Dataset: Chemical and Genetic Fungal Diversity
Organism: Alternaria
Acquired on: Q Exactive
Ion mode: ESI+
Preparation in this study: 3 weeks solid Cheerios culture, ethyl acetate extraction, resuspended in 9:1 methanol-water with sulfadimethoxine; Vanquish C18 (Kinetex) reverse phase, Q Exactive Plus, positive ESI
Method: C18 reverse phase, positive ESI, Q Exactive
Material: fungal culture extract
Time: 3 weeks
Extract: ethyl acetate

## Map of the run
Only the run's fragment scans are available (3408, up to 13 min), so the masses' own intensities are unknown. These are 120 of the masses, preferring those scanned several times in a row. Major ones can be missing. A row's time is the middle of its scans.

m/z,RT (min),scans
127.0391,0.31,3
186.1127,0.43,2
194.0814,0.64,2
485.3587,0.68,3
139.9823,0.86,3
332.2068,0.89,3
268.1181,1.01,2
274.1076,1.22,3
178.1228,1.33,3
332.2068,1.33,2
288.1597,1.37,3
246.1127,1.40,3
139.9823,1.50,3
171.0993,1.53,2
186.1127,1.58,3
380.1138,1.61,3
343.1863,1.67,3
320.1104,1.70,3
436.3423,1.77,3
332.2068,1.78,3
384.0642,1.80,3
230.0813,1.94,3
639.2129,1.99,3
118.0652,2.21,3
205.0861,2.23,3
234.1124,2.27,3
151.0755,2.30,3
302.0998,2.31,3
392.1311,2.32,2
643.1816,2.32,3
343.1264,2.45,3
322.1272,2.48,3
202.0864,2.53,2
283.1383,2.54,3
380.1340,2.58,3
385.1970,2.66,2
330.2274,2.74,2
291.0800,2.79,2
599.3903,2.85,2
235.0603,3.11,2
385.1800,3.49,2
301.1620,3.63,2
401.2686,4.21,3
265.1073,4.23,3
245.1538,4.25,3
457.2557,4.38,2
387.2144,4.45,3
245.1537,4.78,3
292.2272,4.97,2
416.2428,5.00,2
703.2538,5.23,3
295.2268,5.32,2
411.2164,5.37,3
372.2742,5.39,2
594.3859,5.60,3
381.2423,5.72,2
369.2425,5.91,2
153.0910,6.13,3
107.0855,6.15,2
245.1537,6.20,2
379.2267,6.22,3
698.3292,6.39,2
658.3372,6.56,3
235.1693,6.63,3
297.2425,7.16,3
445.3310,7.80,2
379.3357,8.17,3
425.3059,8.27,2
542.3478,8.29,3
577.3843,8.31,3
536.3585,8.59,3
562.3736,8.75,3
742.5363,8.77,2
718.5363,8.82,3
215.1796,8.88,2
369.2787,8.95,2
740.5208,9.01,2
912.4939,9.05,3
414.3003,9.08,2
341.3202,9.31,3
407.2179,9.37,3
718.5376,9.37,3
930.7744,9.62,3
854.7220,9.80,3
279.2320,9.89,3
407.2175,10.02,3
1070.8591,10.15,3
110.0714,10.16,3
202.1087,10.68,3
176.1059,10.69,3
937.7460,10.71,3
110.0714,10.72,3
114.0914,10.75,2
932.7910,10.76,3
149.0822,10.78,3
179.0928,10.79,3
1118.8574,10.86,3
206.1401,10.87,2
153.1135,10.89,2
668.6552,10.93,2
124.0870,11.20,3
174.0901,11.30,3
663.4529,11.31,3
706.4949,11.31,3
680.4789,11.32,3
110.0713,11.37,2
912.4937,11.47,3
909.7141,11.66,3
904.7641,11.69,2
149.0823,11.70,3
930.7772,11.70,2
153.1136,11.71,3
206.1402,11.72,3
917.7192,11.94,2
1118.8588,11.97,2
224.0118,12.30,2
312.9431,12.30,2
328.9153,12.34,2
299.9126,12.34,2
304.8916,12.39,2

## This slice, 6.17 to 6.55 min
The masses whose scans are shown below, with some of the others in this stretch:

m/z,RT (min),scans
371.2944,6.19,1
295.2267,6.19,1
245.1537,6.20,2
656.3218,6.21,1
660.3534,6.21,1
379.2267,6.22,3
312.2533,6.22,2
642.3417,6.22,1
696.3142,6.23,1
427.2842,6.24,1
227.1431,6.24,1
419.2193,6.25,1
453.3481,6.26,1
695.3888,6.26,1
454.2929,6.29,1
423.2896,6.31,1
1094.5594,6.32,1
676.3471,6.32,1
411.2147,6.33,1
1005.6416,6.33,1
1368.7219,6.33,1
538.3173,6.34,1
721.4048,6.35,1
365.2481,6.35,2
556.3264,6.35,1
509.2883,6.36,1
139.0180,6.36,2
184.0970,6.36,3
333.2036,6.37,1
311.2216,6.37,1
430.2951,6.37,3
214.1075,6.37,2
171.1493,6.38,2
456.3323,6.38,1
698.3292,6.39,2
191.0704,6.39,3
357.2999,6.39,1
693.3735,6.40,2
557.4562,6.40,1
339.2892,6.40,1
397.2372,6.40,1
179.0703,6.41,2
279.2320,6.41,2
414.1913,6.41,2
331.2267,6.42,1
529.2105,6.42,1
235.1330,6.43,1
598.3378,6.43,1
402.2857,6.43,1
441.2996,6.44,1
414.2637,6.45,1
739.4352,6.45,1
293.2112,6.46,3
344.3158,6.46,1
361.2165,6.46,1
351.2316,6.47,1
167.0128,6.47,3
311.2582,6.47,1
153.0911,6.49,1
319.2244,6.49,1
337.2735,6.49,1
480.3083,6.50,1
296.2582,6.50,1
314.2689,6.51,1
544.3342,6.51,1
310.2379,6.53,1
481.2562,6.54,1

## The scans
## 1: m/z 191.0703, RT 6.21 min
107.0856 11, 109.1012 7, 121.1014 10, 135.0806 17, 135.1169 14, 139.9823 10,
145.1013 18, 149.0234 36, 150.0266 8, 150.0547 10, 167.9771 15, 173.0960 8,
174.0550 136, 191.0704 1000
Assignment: Reads as calcium adduct ion (CaC5H15N2O3+).

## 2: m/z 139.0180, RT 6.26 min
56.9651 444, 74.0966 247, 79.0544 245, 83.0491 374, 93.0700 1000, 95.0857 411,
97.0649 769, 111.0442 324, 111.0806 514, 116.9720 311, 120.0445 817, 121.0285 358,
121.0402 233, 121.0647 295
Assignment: Reads as calcium adduct ion (CaC4H7N2O+). This scan alone may not settle the call.

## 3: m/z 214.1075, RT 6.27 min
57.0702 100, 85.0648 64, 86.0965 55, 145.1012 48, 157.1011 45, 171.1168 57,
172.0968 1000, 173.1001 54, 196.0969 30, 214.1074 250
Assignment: Likely formula C10H15NO4 ([M+H]+, ion C10H16NO4+).
Annotated peaks: 57.0702 C4H9+; 85.0648 C5H9O+; 86.0965 C5H12N+; 172.0968 C8H14NO3+; 214.1074 C10H16NO4+ precursor

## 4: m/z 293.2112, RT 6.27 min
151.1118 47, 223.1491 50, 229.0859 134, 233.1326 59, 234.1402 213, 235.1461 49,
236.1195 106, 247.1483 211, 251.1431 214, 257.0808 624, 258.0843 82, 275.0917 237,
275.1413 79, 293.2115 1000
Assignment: Best ion formula, uncertain: C18H29O3+. Some main peaks are unassigned, so the spectrum may be mixed.

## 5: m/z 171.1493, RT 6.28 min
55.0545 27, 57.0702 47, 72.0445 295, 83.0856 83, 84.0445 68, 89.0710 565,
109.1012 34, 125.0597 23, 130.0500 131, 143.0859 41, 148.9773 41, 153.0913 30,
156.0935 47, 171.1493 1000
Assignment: Likely formula C9H18N2O ([M+H]+, ion C9H19N2O+).
Candidates for C9H18N2O [M+H]+, with the chance of each: 0.14 3-Cyclohexyl-1,1-dimethylurea, CN(C)C(=O)NC1CCCCC1; 0.86 other
Annotated peaks: 55.0545 C4H7+; 57.0702 C4H9+; 72.0445 C3H6NO+; 83.0856 C6H11+; 84.0445 C4H6NO+; 89.0710 C3H9N2O+; 109.1012 C8H13+; 171.1493 C9H19N2O+ precursor

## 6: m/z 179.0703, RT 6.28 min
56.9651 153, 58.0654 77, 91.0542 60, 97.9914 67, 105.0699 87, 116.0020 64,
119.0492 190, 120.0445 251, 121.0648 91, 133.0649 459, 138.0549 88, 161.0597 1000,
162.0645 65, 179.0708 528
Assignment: Likely formula C10H10O3 ([M+H]+, ion C10H11O3+).
Annotated peaks: 91.0542 C7H7+; 105.0699 C8H9+; 119.0492 C8H7O+; 121.0648 C8H9O+; 133.0649 C9H9O+; 161.0597 C10H9O2+; 179.0708 C10H11O3+ precursor

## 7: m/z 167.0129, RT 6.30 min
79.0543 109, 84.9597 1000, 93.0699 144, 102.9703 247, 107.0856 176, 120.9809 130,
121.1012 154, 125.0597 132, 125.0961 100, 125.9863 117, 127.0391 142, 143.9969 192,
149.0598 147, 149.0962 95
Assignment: Reads as calcium adduct ion (CaC5H7N2O2+).

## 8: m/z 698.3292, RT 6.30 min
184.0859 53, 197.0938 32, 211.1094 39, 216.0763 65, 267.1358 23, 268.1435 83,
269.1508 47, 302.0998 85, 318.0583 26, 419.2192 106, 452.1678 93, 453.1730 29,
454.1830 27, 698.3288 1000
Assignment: Tentative formulas, best first: C34H53NO12P+ 0.42.

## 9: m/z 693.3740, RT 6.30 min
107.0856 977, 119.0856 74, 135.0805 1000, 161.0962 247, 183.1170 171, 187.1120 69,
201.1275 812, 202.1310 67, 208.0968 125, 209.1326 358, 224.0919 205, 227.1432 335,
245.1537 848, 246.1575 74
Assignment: Small ions: 135.0805 C9H11O+, 119.0856 C9H11+, 107.0856 C8H11+. Tentative formulas, best first: C39H53N2O9+ 0.13.

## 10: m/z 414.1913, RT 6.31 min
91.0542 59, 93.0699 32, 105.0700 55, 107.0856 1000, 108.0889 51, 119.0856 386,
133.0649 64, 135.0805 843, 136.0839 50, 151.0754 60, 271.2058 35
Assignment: Tentative formulas, best first: C23H28NO6+ 0.87. Assuming C23H28NO6+: fragments: 151.0754 C9H11O2+, 135.0805 C9H11O+, 133.0649 C9H9O+, 119.0856 C9H11+, 107.0856 C8H11+, 105.0700 C8H9+, 91.0542 C7H7+.

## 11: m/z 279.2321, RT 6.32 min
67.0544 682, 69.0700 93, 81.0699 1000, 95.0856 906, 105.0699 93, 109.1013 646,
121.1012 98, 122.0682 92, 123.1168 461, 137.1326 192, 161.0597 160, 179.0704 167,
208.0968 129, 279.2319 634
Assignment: Composition C18H31O2+; not identified further.
Annotated peaks: 67.0544 C5H7+; 69.0700 C5H9+; 81.0699 C6H9+; 95.0856 C7H11+; 105.0699 C8H9+; 109.1013 C8H13+; 121.1012 C9H13+; 123.1168 C9H15+; 137.1326 C10H17+; 279.2319 C18H31O2+ precursor

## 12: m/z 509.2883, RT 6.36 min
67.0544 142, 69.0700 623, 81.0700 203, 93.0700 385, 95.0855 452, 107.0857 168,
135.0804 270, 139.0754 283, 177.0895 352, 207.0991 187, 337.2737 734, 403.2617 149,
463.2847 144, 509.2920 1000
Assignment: Composition C31H41O6+; not identified further.
Annotated peaks: 67.0544 C5H7+; 69.0700 C5H9+; 81.0700 C6H9+; 93.0700 C7H9+; 95.0855 C7H11+; 107.0857 C8H11+; 135.0804 C9H11O+; 139.0754 C8H11O2+; 403.2617 C28H35O2+; 463.2847 C30H39O4+; 509.2920 C31H41O6+ precursor

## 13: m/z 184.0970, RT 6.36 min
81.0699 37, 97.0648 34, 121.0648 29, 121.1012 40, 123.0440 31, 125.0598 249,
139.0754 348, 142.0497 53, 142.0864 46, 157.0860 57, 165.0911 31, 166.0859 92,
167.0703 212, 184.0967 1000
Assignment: Likely formula C9H13NO3 ([M+H]+, ion C9H14NO3+).
Annotated peaks: 81.0699 C6H9+; 97.0648 C6H9O+; 121.0648 C8H9O+; 123.0440 C7H7O2+; 125.0598 C7H9O2+; 139.0754 C8H11O2+; 142.0497 C6H8NO3+; 142.0864 C7H12NO2+; 157.0860 C8H13O3+; 166.0859 C9H12NO2+; 167.0703 C9H11O3+; 184.0967 C9H14NO3+ precursor

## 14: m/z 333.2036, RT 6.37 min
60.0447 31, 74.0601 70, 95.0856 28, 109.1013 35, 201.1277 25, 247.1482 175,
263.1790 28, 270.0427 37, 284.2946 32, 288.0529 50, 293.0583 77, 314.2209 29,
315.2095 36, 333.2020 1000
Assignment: Best ion formula, uncertain: C18H30NaO4+. This scan alone may not settle the call.

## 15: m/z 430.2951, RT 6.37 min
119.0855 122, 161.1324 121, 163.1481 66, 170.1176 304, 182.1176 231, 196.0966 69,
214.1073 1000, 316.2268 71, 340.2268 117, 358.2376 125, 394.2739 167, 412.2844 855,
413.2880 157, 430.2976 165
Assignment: [M+H]+ of C26H39NO4; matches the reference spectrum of CCC(C)c1c(O)c(C(=O)C2C3C(C)CC(C)CC3C=CC2C2(C)OC2C)c(O)n1C.
Annotated peaks: 119.0855 C9H11+; 161.1324 C12H17+; 163.1481 C12H19+; 170.1176 C9H16NO2+; 182.1176 C10H16NO2+; 196.0966 C10H14NO3+; 214.1073 C10H16NO4+; 316.2268 C20H30NO2+; 340.2268 C22H30NO2+; 358.2376 C22H32NO3+; 394.2739 C26H36NO2+; 412.2844 C26H38NO3+; 430.2976 C26H40NO4+ precursor

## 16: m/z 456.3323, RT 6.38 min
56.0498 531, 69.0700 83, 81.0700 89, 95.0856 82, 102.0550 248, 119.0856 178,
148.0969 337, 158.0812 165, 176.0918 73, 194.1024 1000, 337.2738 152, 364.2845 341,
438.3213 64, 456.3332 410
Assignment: Likely formula C25H45NO6 ([M+H]+, ion C25H46NO6+).
Annotated peaks: 56.0498 C3H6N+; 69.0700 C5H9+; 81.0700 C6H9+; 95.0856 C7H11+; 102.0550 C4H8NO2+; 119.0856 C9H11+; 148.0969 C6H14NO3+; 158.0812 C7H12NO3+; 176.0918 C7H14NO4+; 194.1024 C7H16NO5+; 337.2738 C21H37O3+; 364.2845 C22H38NO3+; 438.3213 C25H44NO5+; 456.3332 C25H46NO6+ precursor

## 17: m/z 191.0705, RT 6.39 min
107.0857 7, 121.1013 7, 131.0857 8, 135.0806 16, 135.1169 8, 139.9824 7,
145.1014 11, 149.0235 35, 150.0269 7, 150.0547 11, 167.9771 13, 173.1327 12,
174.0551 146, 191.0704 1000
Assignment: Reads as calcium adduct ion (CaC5H15N2O3+).

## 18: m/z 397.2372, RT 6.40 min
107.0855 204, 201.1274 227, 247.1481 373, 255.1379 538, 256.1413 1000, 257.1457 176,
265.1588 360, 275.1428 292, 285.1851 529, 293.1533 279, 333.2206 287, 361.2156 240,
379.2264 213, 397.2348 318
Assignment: Best ion formula, uncertain: C25H33O4+.
Candidates for C25H34O5 [M+H-H2O]+, with the chance of each: 0.21 CC(C=CC(=O)O)=CC(C)=CC1C(=CC(=O)CO)C(C)=CC2CC(C)C(O)C(C)C21; 0.79 other
Annotated peaks: 107.0855 C8H11+; 201.1274 C14H17O+; 247.1481 C19H19+; 255.1379 C17H19O2+; 265.1588 C19H21O+; 285.1851 C19H25O2+; 293.1533 C20H21O2+; 333.2206 C24H29O+; 361.2156 C25H29O2+; 379.2264 C25H31O3+; 397.2348 C25H33O4+ precursor

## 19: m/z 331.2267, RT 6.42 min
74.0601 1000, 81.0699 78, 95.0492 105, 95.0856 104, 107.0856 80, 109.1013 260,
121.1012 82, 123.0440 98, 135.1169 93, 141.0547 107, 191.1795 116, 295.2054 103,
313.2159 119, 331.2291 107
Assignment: Composition C21H31O3+; not identified further.

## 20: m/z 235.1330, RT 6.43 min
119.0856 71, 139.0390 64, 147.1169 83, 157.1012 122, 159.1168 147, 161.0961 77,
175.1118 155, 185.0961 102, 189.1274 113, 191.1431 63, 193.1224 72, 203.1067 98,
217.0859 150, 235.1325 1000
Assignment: Likely formula C14H18O3 ([M+H]+, ion C14H19O3+).
Candidates for C14H18O3 [M+H]+, with the chance of each: 0.28 Phomenin B, CC=C(C)C=C(C)c1cc(OC)c(C)c(=O)o1; 0.14 CC=C(C)C=C(C)c1oc(=O)cc(OC)c1C; 0.04 CCC=C(C)C=Cc1cc(OC)c(C)c(=O)o1; 0.54 other
Annotated peaks: 119.0856 C9H11+; 139.0390 C7H7O3+; 147.1169 C11H15+; 157.1012 C12H13+; 159.1168 C12H15+; 161.0961 C11H13O+; 175.1118 C12H15O+; 185.0961 C13H13O+; 189.1274 C13H17O+; 191.1431 C13H19O+; 193.1224 C12H17O2+; 203.1067 C13H15O2+; 235.1325 C14H19O3+ precursor

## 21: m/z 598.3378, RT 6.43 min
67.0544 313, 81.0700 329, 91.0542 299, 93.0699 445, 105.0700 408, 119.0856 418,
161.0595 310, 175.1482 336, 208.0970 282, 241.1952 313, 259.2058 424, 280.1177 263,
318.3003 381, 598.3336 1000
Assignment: Tentative formulas, best first: C34H48NO8+ 0.80. Assuming C34H48NO8+: fragment formulas: 318.3003 C18H40NO3+, 280.1177 C14H18NO5+, 259.2058 C18H27O+, 241.1952 C18H25+, 208.0970 C11H14NO3+, 175.1482 C13H19+, 161.0595 C10H9O2+, 119.0856 C9H11+, 105.0700 C8H9+, 93.0699 C7H9+, 91.0542 C7H7+, 81.0700 C6H9+, 67.0544 C5H7+.

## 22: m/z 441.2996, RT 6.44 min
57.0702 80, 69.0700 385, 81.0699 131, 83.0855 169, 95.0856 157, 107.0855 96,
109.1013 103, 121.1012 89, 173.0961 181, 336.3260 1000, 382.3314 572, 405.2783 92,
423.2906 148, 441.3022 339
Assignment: Composition C28H41O4+; not identified further. This scan alone may not settle the call.

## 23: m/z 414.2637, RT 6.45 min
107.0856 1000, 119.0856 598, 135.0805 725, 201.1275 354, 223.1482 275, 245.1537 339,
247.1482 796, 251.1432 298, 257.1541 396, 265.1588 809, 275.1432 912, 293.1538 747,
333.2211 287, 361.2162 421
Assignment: Small ions: 135.0805 C9H11O+, 119.0856 C9H11+, 107.0856 C8H11+. Tentative formulas, best first: C25H36NO4+ 0.29.

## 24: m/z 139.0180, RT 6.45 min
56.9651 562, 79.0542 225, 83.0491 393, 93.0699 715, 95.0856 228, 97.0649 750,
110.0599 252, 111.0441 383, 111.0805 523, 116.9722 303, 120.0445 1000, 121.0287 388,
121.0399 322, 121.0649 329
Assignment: Reads as calcium adduct ion (CaC4H7N2O+). This scan alone may not settle the call.

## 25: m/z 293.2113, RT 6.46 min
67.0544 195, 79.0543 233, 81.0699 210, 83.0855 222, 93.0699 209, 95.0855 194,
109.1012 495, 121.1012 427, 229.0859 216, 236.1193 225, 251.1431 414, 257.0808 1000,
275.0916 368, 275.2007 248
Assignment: Composition C18H29O3+; not identified further.
Annotated peaks: 67.0544 C5H7+; 79.0543 C6H7+; 81.0699 C6H9+; 83.0855 C6H11+; 93.0699 C7H9+; 95.0855 C7H11+; 109.1012 C8H13+; 121.1012 C9H13+; 275.2007 C18H27O2+

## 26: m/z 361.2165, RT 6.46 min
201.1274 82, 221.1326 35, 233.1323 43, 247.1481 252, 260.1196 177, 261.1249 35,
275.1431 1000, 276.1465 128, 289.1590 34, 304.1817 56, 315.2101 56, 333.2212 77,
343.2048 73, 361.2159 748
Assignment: Composition C25H29O2+; not identified further.
Annotated peaks: 201.1274 C14H17O+; 233.1323 C18H17+; 247.1481 C19H19+; 260.1196 C19H16O+•; 275.1431 C20H19O+; 315.2101 C24H27+; 333.2212 C24H29O+; 343.2048 C25H27O+; 361.2159 C25H29O2+ precursor

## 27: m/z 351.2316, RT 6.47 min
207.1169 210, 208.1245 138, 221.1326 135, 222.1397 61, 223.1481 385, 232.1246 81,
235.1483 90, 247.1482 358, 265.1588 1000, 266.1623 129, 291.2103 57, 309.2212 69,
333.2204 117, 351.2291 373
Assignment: Composition C24H31O2+; not identified further.
Annotated peaks: 207.1169 C16H15+; 208.1245 C16H16+•; 221.1326 C17H17+; 223.1481 C17H19+; 235.1483 C18H19+; 247.1482 C19H19+; 265.1588 C19H21O+; 291.2103 C22H27+; 309.2212 C22H29O+; 333.2204 C24H29O+; 351.2291 C24H31O2+ precursor

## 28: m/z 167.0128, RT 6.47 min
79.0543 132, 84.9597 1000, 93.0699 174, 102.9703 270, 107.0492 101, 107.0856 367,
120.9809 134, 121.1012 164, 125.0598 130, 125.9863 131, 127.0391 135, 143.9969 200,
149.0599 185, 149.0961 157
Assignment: Reads as calcium adduct ion (CaC5H7N2O2+).

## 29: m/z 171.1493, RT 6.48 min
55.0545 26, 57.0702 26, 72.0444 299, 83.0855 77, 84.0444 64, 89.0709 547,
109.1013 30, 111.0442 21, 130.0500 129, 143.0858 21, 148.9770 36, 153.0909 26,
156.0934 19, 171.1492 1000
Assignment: Likely formula C9H18N2O ([M+H]+, ion C9H19N2O+).
Candidates for C9H18N2O [M+H]+, with the chance of each: 0.14 3-Cyclohexyl-1,1-dimethylurea, CN(C)C(=O)NC1CCCCC1; 0.86 other
Annotated peaks: 55.0545 C4H7+; 57.0702 C4H9+; 72.0444 C3H6NO+; 83.0855 C6H11+; 84.0444 C4H6NO+; 89.0709 C3H9N2O+; 109.1013 C8H13+; 171.1492 C9H19N2O+ precursor

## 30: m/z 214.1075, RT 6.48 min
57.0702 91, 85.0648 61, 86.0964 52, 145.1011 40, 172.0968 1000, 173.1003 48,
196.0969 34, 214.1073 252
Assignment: Likely formula C10H15NO4 ([M+H]+, ion C10H16NO4+).
Annotated peaks: 57.0702 C4H9+; 85.0648 C5H9O+; 86.0964 C5H12N+; 172.0968 C8H14NO3+; 214.1073 C10H16NO4+ precursor

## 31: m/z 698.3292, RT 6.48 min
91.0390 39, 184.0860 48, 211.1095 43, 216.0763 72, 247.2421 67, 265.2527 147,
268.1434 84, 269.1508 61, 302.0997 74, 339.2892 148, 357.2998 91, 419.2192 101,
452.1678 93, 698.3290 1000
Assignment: Tentative formulas, best first: C34H53NO12P+ 0.55; C39H49NNaO9+ 0.09. Assuming C34H53NO12P+: assigned product ions: 452.1678 C18H31NO10P+, 419.2192 C20H36O7P+, 357.2998 C21H41O4+, 339.2892 C21H39O3+, 302.0997 C9H21NO8P+, 269.1508 C11H26O5P+, 265.2527 C18H33O+, 247.2421 C18H31+, 211.1095 C8H20O4P+, 91.0390 C3H7O3+.

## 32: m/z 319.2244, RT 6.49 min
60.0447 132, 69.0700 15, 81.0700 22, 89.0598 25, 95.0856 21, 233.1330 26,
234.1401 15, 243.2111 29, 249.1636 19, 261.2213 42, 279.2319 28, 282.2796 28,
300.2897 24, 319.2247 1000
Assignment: Composition C18H32NaO3+; not identified further. This ion alone may not settle the call.

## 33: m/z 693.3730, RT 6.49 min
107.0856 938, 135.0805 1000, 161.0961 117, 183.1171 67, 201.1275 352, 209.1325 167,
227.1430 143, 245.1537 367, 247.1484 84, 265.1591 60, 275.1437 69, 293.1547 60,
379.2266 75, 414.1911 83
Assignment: Small ions: 135.0805 C9H11O+, 107.0856 C8H11+.

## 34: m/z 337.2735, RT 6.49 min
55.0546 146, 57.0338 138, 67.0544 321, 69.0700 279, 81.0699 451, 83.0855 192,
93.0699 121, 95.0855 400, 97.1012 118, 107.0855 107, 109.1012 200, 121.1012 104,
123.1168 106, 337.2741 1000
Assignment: Probably MG 18:2, C21H38O4, as [M+H-H2O]+.
Annotated peaks: 55.0546 C4H7+; 57.0338 C3H5O+; 67.0544 C5H7+; 69.0700 C5H9+; 81.0699 C6H9+; 83.0855 C6H11+; 93.0699 C7H9+; 95.0855 C7H11+; 97.1012 C7H13+; 107.0855 C8H11+; 109.1012 C8H13+; 121.1012 C9H13+; 123.1168 C9H15+; 337.2741 C21H37O3+ precursor

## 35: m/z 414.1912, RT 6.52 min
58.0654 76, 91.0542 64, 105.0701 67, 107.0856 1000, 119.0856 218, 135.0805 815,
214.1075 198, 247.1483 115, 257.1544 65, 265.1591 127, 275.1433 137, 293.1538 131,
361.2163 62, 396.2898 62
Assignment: Tentative formulas, best first: C23H28NO6+ 0.84. Assuming C23H28NO6+: fragments: 293.1538 C20H21O2+, 275.1433 C20H19O+, 265.1591 C19H21O+, 257.1544 C17H21O2+, 247.1483 C19H19+, 214.1075 C10H16NO4+, 135.0805 C9H11O+, 119.0856 C9H11+, 107.0856 C8H11+, 105.0701 C8H9+, 91.0542 C7H7+, 58.0654 C3H8N+.

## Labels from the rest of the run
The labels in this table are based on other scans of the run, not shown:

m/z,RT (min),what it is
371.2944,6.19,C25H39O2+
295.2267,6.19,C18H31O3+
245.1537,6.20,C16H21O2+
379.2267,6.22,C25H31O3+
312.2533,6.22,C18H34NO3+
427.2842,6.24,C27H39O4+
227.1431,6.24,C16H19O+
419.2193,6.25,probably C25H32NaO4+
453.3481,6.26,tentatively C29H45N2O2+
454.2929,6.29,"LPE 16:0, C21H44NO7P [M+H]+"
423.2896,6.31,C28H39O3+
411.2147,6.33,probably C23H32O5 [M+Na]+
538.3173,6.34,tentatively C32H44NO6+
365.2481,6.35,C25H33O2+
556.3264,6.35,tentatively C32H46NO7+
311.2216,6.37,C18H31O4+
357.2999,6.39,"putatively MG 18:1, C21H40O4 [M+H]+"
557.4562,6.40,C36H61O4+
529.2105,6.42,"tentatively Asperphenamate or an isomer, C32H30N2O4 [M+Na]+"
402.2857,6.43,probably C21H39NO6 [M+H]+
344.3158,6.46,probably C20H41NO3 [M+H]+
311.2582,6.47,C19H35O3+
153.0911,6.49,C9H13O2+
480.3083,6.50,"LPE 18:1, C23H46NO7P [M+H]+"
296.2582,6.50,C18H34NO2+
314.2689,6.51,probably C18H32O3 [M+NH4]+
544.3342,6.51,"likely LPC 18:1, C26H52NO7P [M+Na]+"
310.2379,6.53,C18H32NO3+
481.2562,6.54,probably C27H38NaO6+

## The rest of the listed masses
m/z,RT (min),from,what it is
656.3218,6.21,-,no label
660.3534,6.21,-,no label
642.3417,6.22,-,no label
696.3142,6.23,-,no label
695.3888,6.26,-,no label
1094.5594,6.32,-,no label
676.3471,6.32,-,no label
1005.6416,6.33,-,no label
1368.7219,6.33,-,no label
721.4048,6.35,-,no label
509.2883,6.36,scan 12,C31H41O6+
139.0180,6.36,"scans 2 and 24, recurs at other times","probably a calcium adduct ion (perhaps background, or a peak's tail)"
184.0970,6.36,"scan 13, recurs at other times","probably C9H13NO3 [M+H]+ (perhaps background, or a peak's tail)"
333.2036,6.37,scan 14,tentatively C18H30NaO4+
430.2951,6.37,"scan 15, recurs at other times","putatively CCC(C)c1c(O)c(C(=O)C2C3C(C)CC(C)CC3C=CC2C2(C)OC2C)c(O)n1C, C26H39NO4 [M+H]+ (perhaps background, or a peak's tail)"
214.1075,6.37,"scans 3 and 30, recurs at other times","probably C10H15NO4 [M+H]+ (perhaps background, or a peak's tail)"
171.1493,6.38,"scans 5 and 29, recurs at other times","probably C9H18N2O [M+H]+ (perhaps background, or a peak's tail)"
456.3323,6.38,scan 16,probably C25H45NO6 [M+H]+
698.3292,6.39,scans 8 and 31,no label
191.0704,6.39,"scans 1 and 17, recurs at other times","probably a calcium adduct ion (perhaps background, or a peak's tail)"
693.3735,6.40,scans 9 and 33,no label
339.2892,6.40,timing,probably [M+H-H2O]+ of the molecule that gives 357.2999 (putatively MG 18:1)
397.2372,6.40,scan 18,tentatively C25H33O4+
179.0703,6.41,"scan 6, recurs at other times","probably C10H10O3 [M+H]+ (perhaps background, or a peak's tail)"
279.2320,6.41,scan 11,C18H31O2+
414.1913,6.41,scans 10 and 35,no label
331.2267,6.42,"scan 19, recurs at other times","probably C21H31O3+ (perhaps background, or a peak's tail)"
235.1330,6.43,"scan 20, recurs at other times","probably C14H18O3 [M+H]+ (perhaps background, or a peak's tail)"
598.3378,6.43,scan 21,no label
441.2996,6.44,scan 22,probably C28H41O4+
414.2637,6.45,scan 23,no label
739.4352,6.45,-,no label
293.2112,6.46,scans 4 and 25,tentatively C18H29O3+ (the spectrum may be mixed)
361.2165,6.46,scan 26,C25H29O2+
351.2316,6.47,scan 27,C24H31O2+
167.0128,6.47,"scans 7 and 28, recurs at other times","probably a calcium adduct ion (perhaps background, or a peak's tail)"
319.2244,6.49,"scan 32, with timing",probably [M+Na]+ of the molecule that gives 314.2689 (C18H32O3)
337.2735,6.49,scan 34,"likely MG 18:2, C21H38O4 [M+H-H2O]+"

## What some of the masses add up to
- At 6.39 min, 2 masses probably come from one molecule, putatively MG 18:1 (C21H40O4): 357.2999 [M+H]+ and 339.2892 [M+H-H2O]+.
- At 6.51 min, 2 masses probably come from one molecule, C18H32O3: 314.2689 [M+NH4]+ and 319.2244 [M+Na]+.